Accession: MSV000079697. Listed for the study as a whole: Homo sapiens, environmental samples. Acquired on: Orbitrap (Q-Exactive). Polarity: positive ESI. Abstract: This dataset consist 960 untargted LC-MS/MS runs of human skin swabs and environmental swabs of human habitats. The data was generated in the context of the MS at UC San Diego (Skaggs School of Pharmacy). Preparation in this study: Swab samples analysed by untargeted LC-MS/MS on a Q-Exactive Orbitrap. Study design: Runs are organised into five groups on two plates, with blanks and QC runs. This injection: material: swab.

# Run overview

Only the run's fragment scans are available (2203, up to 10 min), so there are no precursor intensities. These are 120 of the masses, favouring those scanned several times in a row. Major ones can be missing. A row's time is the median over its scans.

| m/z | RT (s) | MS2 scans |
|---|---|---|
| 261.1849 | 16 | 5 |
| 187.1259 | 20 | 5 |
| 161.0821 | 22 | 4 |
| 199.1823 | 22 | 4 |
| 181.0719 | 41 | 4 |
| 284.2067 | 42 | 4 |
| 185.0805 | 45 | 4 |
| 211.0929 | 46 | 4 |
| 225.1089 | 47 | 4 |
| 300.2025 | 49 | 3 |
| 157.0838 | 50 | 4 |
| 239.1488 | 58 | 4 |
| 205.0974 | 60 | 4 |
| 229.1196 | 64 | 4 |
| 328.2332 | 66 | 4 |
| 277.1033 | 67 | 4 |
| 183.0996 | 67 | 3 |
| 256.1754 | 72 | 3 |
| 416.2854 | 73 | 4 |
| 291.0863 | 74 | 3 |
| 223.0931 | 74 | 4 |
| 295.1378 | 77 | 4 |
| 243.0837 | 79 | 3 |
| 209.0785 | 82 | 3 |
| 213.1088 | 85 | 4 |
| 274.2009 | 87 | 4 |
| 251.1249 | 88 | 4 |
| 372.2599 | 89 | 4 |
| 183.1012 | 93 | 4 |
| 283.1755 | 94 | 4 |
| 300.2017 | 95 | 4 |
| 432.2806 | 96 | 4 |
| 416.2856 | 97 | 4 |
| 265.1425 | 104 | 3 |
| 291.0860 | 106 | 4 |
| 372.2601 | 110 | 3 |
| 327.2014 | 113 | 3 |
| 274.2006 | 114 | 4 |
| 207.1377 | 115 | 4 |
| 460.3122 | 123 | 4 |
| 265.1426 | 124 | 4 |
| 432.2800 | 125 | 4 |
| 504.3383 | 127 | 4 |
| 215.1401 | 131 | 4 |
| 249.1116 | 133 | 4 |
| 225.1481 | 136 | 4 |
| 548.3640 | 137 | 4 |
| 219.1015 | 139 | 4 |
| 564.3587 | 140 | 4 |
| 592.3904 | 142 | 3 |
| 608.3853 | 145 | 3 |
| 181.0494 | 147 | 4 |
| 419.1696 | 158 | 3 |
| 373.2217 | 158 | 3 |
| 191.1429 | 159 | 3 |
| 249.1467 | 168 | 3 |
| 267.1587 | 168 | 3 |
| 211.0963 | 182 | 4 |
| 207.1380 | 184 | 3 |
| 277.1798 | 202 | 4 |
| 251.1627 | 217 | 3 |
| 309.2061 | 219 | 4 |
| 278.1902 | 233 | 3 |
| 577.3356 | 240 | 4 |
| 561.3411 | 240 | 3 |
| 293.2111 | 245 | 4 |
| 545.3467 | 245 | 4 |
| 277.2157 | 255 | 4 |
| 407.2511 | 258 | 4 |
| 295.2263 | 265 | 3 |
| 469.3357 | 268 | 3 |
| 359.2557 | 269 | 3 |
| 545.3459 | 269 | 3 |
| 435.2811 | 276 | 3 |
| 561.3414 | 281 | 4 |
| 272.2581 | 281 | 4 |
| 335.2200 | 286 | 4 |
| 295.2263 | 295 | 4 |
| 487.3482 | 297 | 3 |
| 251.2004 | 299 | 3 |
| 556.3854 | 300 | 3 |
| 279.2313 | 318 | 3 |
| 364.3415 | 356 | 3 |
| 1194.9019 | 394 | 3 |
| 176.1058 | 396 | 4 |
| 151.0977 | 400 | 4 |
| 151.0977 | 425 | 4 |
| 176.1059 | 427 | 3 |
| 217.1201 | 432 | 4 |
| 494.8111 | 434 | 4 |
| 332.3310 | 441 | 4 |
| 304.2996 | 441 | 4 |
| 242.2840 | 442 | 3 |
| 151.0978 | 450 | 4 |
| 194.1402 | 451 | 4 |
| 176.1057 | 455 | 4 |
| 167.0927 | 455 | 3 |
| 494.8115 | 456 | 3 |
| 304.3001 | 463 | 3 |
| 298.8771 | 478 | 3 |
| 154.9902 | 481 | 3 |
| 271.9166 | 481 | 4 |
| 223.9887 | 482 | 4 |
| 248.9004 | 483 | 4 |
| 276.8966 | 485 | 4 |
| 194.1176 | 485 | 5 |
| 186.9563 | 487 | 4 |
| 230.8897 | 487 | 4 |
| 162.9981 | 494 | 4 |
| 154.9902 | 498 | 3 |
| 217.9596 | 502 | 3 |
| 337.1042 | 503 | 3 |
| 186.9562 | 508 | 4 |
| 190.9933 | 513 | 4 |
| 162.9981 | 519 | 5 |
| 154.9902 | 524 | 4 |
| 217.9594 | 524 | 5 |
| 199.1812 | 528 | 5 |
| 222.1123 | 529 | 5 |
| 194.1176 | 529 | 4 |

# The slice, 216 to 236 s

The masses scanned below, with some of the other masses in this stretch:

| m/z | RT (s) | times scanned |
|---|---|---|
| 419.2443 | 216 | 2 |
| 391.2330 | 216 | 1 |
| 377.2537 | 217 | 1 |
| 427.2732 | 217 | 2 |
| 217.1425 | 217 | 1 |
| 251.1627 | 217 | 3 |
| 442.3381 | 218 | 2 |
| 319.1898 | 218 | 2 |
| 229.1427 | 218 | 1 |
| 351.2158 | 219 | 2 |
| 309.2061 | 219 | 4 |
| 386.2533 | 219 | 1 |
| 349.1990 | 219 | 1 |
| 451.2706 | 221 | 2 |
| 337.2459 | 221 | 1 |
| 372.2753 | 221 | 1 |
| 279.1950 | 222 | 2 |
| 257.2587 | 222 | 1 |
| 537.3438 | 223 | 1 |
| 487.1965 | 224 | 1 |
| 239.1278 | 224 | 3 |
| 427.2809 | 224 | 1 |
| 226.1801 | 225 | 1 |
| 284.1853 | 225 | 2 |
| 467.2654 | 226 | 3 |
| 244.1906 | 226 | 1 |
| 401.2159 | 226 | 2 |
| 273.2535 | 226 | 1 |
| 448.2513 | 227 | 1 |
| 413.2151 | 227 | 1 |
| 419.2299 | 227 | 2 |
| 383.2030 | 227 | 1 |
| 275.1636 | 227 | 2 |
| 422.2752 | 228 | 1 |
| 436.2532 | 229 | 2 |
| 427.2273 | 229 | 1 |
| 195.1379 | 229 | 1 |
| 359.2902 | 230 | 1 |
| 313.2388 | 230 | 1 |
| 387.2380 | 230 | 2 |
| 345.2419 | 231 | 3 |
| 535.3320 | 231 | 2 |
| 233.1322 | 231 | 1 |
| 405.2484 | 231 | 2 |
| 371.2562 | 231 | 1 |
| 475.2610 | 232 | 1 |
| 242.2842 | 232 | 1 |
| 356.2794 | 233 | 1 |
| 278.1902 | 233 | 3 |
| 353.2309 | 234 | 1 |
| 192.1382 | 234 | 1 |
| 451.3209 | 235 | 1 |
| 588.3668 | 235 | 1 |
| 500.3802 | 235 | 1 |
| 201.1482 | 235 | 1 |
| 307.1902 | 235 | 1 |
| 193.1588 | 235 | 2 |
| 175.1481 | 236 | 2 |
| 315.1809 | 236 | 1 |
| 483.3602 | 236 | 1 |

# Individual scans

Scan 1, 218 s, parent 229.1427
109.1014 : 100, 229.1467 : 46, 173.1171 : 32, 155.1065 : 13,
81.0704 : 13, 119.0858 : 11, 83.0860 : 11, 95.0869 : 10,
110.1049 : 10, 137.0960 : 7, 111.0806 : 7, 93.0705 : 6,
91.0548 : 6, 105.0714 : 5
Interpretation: C12H21O4+; most likely C12H20O4 as [M+H]+. No structure assigned.
Annotated peaks: 81.0704: C6H9+; 83.0860: C6H11+; 91.0548: C7H7+; 93.0705: C7H9+; 109.1014: C8H13+; 111.0806: C7H11O+; 119.0858: C9H11+; 137.0960: C9H13O+ loss of C3H8O3; 155.1065: C9H15O2+ loss of C3H6O2; 173.1171: C9H17O3+ loss of C3H4O

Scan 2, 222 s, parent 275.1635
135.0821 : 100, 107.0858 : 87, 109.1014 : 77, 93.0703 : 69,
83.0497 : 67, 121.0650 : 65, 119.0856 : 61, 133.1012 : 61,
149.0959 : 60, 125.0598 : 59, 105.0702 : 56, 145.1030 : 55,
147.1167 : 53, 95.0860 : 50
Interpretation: By mass alone: 147.1167 C11H15+, 133.1012 C10H13+, 119.0856 C9H11+, 109.1014 C8H13+, 107.0858 C8H11+, 105.0702 C8H9+, 95.0860 C7H11+, 93.0703 C7H9+, 83.0497 C5H7O+.

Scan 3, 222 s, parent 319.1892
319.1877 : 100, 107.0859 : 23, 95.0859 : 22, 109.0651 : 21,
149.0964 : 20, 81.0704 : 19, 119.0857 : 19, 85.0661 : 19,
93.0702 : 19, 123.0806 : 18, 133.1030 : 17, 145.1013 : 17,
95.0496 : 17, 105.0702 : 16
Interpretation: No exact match. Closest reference: FA 18:4;O ([M+H-H2O]+ 275.2006), shifted by +43.9898 (+CO2). (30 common, 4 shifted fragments) Ion formula C19H27O4+. Treat the relationship as a lead only.
Annotated peaks: 81.0704: C6H9+; 93.0702: C7H9+; 95.0496: C6H7O+; 95.0859: C7H11+; 105.0702: C8H9+; 107.0859: C8H11+; 109.0651: C7H9O+; 119.0857: C9H11+; 145.1013: C11H13+; 149.0964: C10H13O+; 319.1877: C19H27O4+ precursor

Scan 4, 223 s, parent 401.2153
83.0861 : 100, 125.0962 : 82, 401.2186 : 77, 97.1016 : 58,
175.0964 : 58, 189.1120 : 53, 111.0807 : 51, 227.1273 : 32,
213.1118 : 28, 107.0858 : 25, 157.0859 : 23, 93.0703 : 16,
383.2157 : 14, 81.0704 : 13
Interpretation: C20H33O8+; most likely C20H32O8 as [M+H]+. No structure assigned. This scan alone may not settle the call.
Candidates for C20H32O8 [M+H]+, with the chance of each: 0.36 (AA-BD)2 cylic, O=C1CCCCC(=O)OCCCCOC(=O)CCCCC(=O)OCCCCO1; 0.64 not listed
Annotated peaks: 81.0704: C6H9+; 83.0861: C6H11+; 93.0703: C7H9+; 97.1016: C7H13+; 107.0858: C8H11+; 111.0807: C7H11O+; 125.0962: C8H13O+; 157.0859: C8H13O3+; 175.0964: C8H15O4+; 189.1120: C9H17O4+; 213.1118: C11H17O4+; 227.1273: C12H19O4+; 401.2186: C20H33O8+ precursor

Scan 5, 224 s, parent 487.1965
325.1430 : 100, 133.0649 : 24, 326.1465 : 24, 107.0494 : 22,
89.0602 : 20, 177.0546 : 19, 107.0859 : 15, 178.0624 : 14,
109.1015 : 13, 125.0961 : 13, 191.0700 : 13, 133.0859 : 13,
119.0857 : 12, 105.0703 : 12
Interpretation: Ion formula probably C26H31O9+. This scan alone may not settle the call.
Annotated peaks: 89.0602: C4H9O2+; 105.0703: C8H9+; 107.0494: C7H7O+; 107.0859: C8H11+; 109.1015: C8H13+; 119.0857: C9H11+; 125.0961: C8H13O+; 133.0649: C9H9O+; 133.0859: C6H13O3+; 177.0546: C10H9O3+; 178.0624: C10H10O3+•; 191.0700: C11H11O3+; 325.1430: C20H21O4+

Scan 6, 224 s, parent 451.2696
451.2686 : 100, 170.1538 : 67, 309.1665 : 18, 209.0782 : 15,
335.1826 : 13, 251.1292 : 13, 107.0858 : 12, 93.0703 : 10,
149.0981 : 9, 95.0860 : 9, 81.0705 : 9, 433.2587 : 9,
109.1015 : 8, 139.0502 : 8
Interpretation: Precursor loses H2O to 433.2587. By mass alone: 139.0502 C6H7N2O2+, 109.1015 C8H13+, 107.0858 C8H11+, 95.0860 C7H11+, 93.0703 C7H9+, 81.0705 C6H9+.

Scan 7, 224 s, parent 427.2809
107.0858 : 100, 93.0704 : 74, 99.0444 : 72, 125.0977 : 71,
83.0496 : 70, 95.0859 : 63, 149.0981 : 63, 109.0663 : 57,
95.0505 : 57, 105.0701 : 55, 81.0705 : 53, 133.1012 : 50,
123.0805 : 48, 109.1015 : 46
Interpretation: Ion C25H40NaO4+; neutral C25H40O4, RDBE 6; structure open.
Annotated peaks: 81.0705: C6H9+; 83.0496: C5H7O+; 93.0704: C7H9+; 95.0859: C7H11+; 99.0444: C5H7O2+; 105.0701: C8H9+; 107.0858: C8H11+; 109.1015: C8H13+; 133.1012: C10H13+

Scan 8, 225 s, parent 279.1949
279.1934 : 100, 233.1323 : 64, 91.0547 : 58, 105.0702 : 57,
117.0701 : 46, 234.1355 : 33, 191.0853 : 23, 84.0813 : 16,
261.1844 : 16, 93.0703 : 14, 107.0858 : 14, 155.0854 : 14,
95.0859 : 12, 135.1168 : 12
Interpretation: Composition C20H24N+; not identified further. What was isolated is the M+1 isotope of that ion.

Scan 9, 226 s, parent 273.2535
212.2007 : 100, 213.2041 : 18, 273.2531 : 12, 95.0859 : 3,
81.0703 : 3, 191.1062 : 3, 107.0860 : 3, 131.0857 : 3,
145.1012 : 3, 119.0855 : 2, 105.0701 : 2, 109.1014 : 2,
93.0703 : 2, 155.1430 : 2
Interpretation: Composition C15H33N2O2+; not identified further.
Annotated peaks: 212.2007: C13H26NO+ loss of C2H7NO; 273.2531: C15H33N2O2+ precursor

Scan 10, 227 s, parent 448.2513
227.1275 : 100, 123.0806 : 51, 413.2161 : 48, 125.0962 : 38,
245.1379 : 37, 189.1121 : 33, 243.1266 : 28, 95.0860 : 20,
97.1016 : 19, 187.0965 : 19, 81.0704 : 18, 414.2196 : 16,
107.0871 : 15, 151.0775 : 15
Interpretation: Composition C21H38NO9+; not identified further.
Annotated peaks: 81.0704: C6H9+; 95.0860: C7H11+; 97.1016: C7H13+; 125.0962: C8H13O+; 187.0965: C9H15O4+; 189.1121: C9H17O4+; 227.1275: C12H19O4+; 243.1266: C15H17NO2+•; 245.1379: C12H21O5+; 413.2161: C21H33O8+ loss of H2O + NH3

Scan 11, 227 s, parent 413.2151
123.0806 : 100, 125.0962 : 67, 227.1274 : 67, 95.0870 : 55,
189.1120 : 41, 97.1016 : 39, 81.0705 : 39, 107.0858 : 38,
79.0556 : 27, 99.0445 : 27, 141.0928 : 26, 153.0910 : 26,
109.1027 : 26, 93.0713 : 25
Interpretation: By mass alone: 107.0858 C8H11+, 99.0445 C5H7O2+, 97.1016 C7H13+, 81.0705 C6H9+. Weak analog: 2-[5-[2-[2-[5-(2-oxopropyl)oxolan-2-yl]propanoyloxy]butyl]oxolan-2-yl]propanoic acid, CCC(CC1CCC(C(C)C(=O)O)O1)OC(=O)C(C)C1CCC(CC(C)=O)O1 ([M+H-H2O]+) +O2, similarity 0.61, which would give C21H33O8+.

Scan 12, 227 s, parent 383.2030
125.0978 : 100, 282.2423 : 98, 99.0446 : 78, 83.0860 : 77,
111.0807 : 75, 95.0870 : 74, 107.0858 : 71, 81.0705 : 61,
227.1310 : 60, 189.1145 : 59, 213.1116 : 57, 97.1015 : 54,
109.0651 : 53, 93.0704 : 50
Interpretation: By mass alone: 111.0807 C7H11O+, 109.0651 C7H9O+, 107.0858 C8H11+, 99.0446 C5H7O2+, 97.1015 C7H13+, 93.0704 C7H9+, 83.0860 C6H11+, 81.0705 C6H9+.

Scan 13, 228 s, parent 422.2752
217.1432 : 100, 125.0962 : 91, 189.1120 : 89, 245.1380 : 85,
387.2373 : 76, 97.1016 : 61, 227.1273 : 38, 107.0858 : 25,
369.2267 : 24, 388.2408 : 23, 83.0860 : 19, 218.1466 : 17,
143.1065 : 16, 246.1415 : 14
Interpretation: Ion formula probably C20H40NO8+.
Annotated peaks: 83.0860: C6H11+; 97.1016: C7H13+; 107.0858: C8H11+; 125.0962: C8H13O+; 143.1065: C8H15O2+; 189.1120: C9H17O4+; 217.1432: C11H21O4+; 227.1273: C12H19O4+; 245.1380: C12H21O5+; 369.2267: C20H33O6+ loss of 2 H2O + NH3; 387.2373: C20H35O7+ loss of H2O + NH3

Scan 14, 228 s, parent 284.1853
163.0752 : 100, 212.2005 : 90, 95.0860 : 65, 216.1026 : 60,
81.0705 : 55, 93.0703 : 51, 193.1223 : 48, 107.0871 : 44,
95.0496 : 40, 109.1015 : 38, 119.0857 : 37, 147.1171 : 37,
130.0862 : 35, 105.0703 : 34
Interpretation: Composition C15H26NO4+; not identified further.
Annotated peaks: 81.0705: C6H9+; 93.0703: C7H9+; 95.0496: C6H7O+; 95.0860: C7H11+; 105.0703: C8H9+; 109.1015: C8H13+; 119.0857: C9H11+; 147.1171: C11H15+; 193.1223: C12H17O2+ loss of C3H9NO2; 212.2005: C13H26NO+ loss of C2O3

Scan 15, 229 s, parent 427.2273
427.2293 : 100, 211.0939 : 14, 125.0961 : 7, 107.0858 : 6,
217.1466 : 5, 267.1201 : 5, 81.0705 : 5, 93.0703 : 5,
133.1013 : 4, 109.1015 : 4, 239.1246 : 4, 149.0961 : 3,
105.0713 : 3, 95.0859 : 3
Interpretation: Ion formula probably C20H36NaO8+.
Annotated peaks: 81.0705: C6H9+; 93.0703: C7H9+; 95.0859: C7H11+; 107.0858: C8H11+; 109.1015: C8H13+; 125.0961: C8H13O+; 133.1013: C10H13+; 149.0961: C10H13O+; 211.0939: C9H16NaO4+; 239.1246: C11H20NaO4+; 267.1201: C12H20NaO5+; 427.2293: C20H36NaO8+ precursor

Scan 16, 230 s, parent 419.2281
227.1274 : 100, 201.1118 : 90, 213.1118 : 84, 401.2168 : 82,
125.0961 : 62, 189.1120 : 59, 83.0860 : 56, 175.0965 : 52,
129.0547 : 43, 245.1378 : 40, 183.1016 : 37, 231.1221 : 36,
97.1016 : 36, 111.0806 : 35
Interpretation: Ion formula probably C20H35O9+.
Annotated peaks: 83.0860: C6H11+; 97.1016: C7H13+; 111.0806: C7H11O+; 125.0961: C8H13O+; 129.0547: C6H9O3+; 175.0965: C8H15O4+; 183.1016: C10H15O3+; 189.1120: C9H17O4+; 201.1118: C10H17O4+; 213.1118: C11H17O4+; 227.1274: C12H19O4+; 231.1221: C11H19O5+; 245.1378: C12H21O5+; 401.2168: C20H33O8+ loss of H2O

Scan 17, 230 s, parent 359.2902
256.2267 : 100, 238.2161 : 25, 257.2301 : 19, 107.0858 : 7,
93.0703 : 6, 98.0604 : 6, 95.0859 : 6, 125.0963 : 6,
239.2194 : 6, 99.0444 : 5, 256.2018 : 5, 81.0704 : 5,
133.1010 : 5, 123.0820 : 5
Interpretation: By mass alone: 107.0858 C8H11+, 99.0444 C5H7O2+, 98.0604 C5H8NO+, 95.0859 C7H11+, 93.0703 C7H9+, 81.0704 C6H9+. Tentative formulas, best first: C19H39N2O4+ 0.29.

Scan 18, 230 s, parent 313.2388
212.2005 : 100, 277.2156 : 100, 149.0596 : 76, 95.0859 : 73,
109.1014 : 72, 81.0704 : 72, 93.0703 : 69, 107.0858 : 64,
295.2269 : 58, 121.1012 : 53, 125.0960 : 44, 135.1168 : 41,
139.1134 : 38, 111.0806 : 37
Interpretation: By mass alone: 135.1168 C10H15+, 121.1012 C9H13+, 109.1014 C8H13+, 107.0858 C8H11+, 95.0859 C7H11+, 93.0703 C7H9+, 81.0704 C6H9+.

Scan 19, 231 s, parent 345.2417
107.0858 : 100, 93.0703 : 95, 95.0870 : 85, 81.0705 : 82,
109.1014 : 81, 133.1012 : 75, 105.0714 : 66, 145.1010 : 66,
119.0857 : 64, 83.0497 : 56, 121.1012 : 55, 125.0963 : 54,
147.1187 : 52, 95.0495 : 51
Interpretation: Composition C22H33O3+; not identified further.
Annotated peaks: 81.0705: C6H9+; 83.0497: C5H7O+; 93.0703: C7H9+; 95.0495: C6H7O+; 107.0858: C8H11+; 109.1014: C8H13+; 119.0857: C9H11+; 121.1012: C9H13+; 125.0963: C8H13O+; 133.1012: C10H13+; 145.1010: C11H13+

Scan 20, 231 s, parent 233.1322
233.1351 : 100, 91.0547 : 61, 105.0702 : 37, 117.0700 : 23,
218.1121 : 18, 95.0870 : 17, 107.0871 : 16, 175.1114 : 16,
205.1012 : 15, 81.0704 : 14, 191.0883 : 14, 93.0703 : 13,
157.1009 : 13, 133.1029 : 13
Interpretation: Precursor loses C2H4 to 205.1012. By mass alone: 117.0700 C9H9+, 105.0702 C8H9+, 93.0703 C7H9+, 91.0547 C7H7+, 81.0704 C6H9+. Tentative formulas, best first: C18H17+ 0.48.

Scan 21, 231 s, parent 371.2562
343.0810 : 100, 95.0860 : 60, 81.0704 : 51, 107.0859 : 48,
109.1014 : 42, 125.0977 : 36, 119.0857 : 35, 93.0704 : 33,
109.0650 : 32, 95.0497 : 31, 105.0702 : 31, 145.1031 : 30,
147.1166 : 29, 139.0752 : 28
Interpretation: C24H35O3+; most likely C24H34O3 as [M+H]+. No structure assigned. This scan alone may not settle the call.
Candidates for C24H34O3 [M+H]+, with the chance of each: 0.10 3-oxochola-4,6-dien-24-oate, CC(CCC(=O)O)C1CCC2C3C=CC4=CC(=O)CCC4(C)C3CCC12C; 0.90 not listed
Annotated peaks: 81.0704: C6H9+; 93.0704: C7H9+; 95.0497: C6H7O+; 95.0860: C7H11+; 105.0702: C8H9+; 107.0859: C8H11+; 109.0650: C7H9O+; 109.1014: C8H13+; 119.0857: C9H11+; 139.0752: C8H11O2+; 147.1166: C11H15+

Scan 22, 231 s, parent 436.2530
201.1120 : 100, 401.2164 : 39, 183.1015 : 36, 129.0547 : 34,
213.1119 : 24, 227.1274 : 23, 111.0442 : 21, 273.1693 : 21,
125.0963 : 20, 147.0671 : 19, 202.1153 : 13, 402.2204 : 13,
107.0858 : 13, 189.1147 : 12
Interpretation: [M+NH4]+ of C20H34O9; best candidate, uncertain: (AA-BD)2 linear, O=C(O)CCCCC(=O)OCCCCOC(=O)CCCCC(=O)OCCCCO.
Candidates for C20H34O9 [M+NH4]+, with the chance of each: 0.57 (AA-BD)2 linear, O=C(O)CCCCC(=O)OCCCCOC(=O)CCCCC(=O)OCCCCO; 0.43 not listed
Annotated peaks: 107.0858: C8H11+; 111.0442: C6H7O2+; 125.0963: C8H13O+; 129.0547: C6H9O3+; 183.1015: C10H15O3+; 189.1147: C12H15NO+•; 201.1120: C10H17O4+; 213.1119: C11H17O4+; 227.1274: C12H19O4+; 273.1693: C14H25O5+; 401.2164: C20H33O8+ loss of H2O + NH3

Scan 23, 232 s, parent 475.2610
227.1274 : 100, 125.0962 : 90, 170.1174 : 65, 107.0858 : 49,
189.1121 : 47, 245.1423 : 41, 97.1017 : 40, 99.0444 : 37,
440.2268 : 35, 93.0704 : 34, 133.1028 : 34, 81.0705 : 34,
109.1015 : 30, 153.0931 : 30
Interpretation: Precursor loses H2O + NH3 to 440.2268. By mass alone: 109.1015 C8H13+, 107.0858 C8H11+, 99.0444 C5H7O2+, 97.1017 C7H13+, 93.0704 C7H9+, 81.0705 C6H9+.

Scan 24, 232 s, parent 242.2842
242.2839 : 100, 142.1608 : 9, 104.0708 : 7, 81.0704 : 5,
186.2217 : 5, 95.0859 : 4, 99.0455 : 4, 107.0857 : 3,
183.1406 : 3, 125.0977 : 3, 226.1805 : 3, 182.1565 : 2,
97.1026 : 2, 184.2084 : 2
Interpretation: Composition C16H36N+; not identified further.

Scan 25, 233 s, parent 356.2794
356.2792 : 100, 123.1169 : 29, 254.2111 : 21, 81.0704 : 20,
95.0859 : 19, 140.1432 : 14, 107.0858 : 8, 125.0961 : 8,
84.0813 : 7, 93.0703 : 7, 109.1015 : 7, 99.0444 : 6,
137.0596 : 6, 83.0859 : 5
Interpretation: Ion formula probably C20H38NO4+. This scan alone may not settle the call.
Annotated peaks: 81.0704: C6H9+; 83.0859: C6H11+; 93.0703: C7H9+; 95.0859: C7H11+; 99.0444: C5H7O2+; 107.0858: C8H11+; 109.1015: C8H13+; 123.1169: C9H15+; 125.0961: C8H13O+; 137.0596: C8H9O2+; 254.2111: C15H28NO2+; 356.2792: C20H38NO4+ precursor

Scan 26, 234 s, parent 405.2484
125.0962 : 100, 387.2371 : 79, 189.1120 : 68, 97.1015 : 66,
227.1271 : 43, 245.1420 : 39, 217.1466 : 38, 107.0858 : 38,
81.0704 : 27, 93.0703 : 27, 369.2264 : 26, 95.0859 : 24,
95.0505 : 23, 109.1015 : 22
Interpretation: Ion formula probably C20H37O8+.
Annotated peaks: 81.0704: C6H9+; 93.0703: C7H9+; 95.0859: C7H11+; 97.1015: C7H13+; 107.0858: C8H11+; 109.1015: C8H13+; 125.0962: C8H13O+; 189.1120: C9H17O4+; 227.1271: C12H19O4+; 369.2264: C20H33O6+ loss of 2 H2O; 387.2371: C20H35O7+ loss of H2O

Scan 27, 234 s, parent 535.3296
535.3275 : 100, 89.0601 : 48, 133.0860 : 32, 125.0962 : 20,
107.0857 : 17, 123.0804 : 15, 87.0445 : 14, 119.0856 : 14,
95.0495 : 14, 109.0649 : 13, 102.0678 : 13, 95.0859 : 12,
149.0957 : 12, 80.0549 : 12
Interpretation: By mass alone: 119.0856 C9H11+, 107.0857 C8H11+, 95.0859 C7H11+, 95.0495 C6H7O+, 89.0601 C4H9O2+, 87.0445 C4H7O2+. Tentative formulas, best first: C27H51O8S+ 0.15.

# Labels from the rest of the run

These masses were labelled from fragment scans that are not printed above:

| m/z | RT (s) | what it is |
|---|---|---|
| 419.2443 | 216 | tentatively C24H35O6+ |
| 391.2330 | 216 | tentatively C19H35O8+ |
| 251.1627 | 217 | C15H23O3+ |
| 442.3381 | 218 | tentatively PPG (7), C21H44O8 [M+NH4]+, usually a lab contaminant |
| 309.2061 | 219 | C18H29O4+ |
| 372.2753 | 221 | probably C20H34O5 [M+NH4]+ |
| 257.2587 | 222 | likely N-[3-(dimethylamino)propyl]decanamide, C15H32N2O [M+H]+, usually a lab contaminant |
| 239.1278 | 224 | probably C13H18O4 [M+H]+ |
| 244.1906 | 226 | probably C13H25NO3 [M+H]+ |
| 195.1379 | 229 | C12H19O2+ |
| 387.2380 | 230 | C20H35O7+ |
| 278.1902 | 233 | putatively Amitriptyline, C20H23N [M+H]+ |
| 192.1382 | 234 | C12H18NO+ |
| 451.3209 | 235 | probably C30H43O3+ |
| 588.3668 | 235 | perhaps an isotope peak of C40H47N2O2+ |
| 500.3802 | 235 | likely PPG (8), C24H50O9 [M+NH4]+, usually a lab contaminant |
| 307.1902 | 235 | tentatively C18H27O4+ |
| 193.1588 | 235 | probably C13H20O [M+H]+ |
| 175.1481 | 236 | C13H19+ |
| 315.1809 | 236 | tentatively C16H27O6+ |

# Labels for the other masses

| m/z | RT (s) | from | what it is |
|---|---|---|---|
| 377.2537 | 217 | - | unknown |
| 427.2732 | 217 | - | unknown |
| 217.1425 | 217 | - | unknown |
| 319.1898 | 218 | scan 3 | C19H27O4+ |
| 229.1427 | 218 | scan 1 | probably C12H20O4 [M+H]+ |
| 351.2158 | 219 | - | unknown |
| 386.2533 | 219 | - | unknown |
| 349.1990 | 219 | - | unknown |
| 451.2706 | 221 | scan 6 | unknown |
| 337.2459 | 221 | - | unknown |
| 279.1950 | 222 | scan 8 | perhaps an isotope peak of C20H24N+ |
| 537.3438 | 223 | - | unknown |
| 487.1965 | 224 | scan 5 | tentatively C26H31O9+ |
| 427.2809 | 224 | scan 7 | C25H40NaO4+ |
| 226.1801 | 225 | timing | probably [M+H-H2O]+ of the molecule that gives 244.1906 (C13H25NO3) |
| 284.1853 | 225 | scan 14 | C15H26NO4+ |
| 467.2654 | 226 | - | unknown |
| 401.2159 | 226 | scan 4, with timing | probably [M+H-H2O]+ of the molecule that gives 436.2532 (tentatively (AA-BD)2 linear), usually a lab contaminant |
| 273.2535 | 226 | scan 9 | C15H33N2O2+ |
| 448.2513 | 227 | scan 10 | C21H38NO9+ |
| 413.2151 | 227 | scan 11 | unknown |
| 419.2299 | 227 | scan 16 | tentatively C20H35O9+ |
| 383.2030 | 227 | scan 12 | unknown |
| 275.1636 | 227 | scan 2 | unknown |
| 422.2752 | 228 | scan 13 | tentatively C20H40NO8+ |
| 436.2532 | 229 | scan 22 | tentatively (AA-BD)2 linear, C20H34O9 [M+NH4]+, usually a lab contaminant |
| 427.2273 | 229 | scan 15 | tentatively C20H36NaO8+ |
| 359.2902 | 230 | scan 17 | unknown |
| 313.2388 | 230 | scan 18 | unknown |
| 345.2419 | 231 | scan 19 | C22H33O3+ |
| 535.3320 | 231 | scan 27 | unknown |
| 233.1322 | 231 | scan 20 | unknown |
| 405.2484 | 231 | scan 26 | tentatively C20H37O8+ |
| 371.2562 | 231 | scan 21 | probably C24H34O3 [M+H]+ |
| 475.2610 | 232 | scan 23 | unknown |
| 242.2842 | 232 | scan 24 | probably C16H36N+ |
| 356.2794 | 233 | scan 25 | tentatively C20H38NO4+ |
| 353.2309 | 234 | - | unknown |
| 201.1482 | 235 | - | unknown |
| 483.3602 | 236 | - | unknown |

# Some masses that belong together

- At 226 s, 2 masses probably come from one molecule, C13H25NO3: 244.1906 [M+H]+ and 226.1801 [M+H-H2O]+.
- At 229 s, 2 masses probably come from one molecule, tentatively (AA-BD)2 linear (C20H34O9), usually a lab contaminant: 436.2532 [M+NH4]+ and 401.2159 [M+H-H2O]+.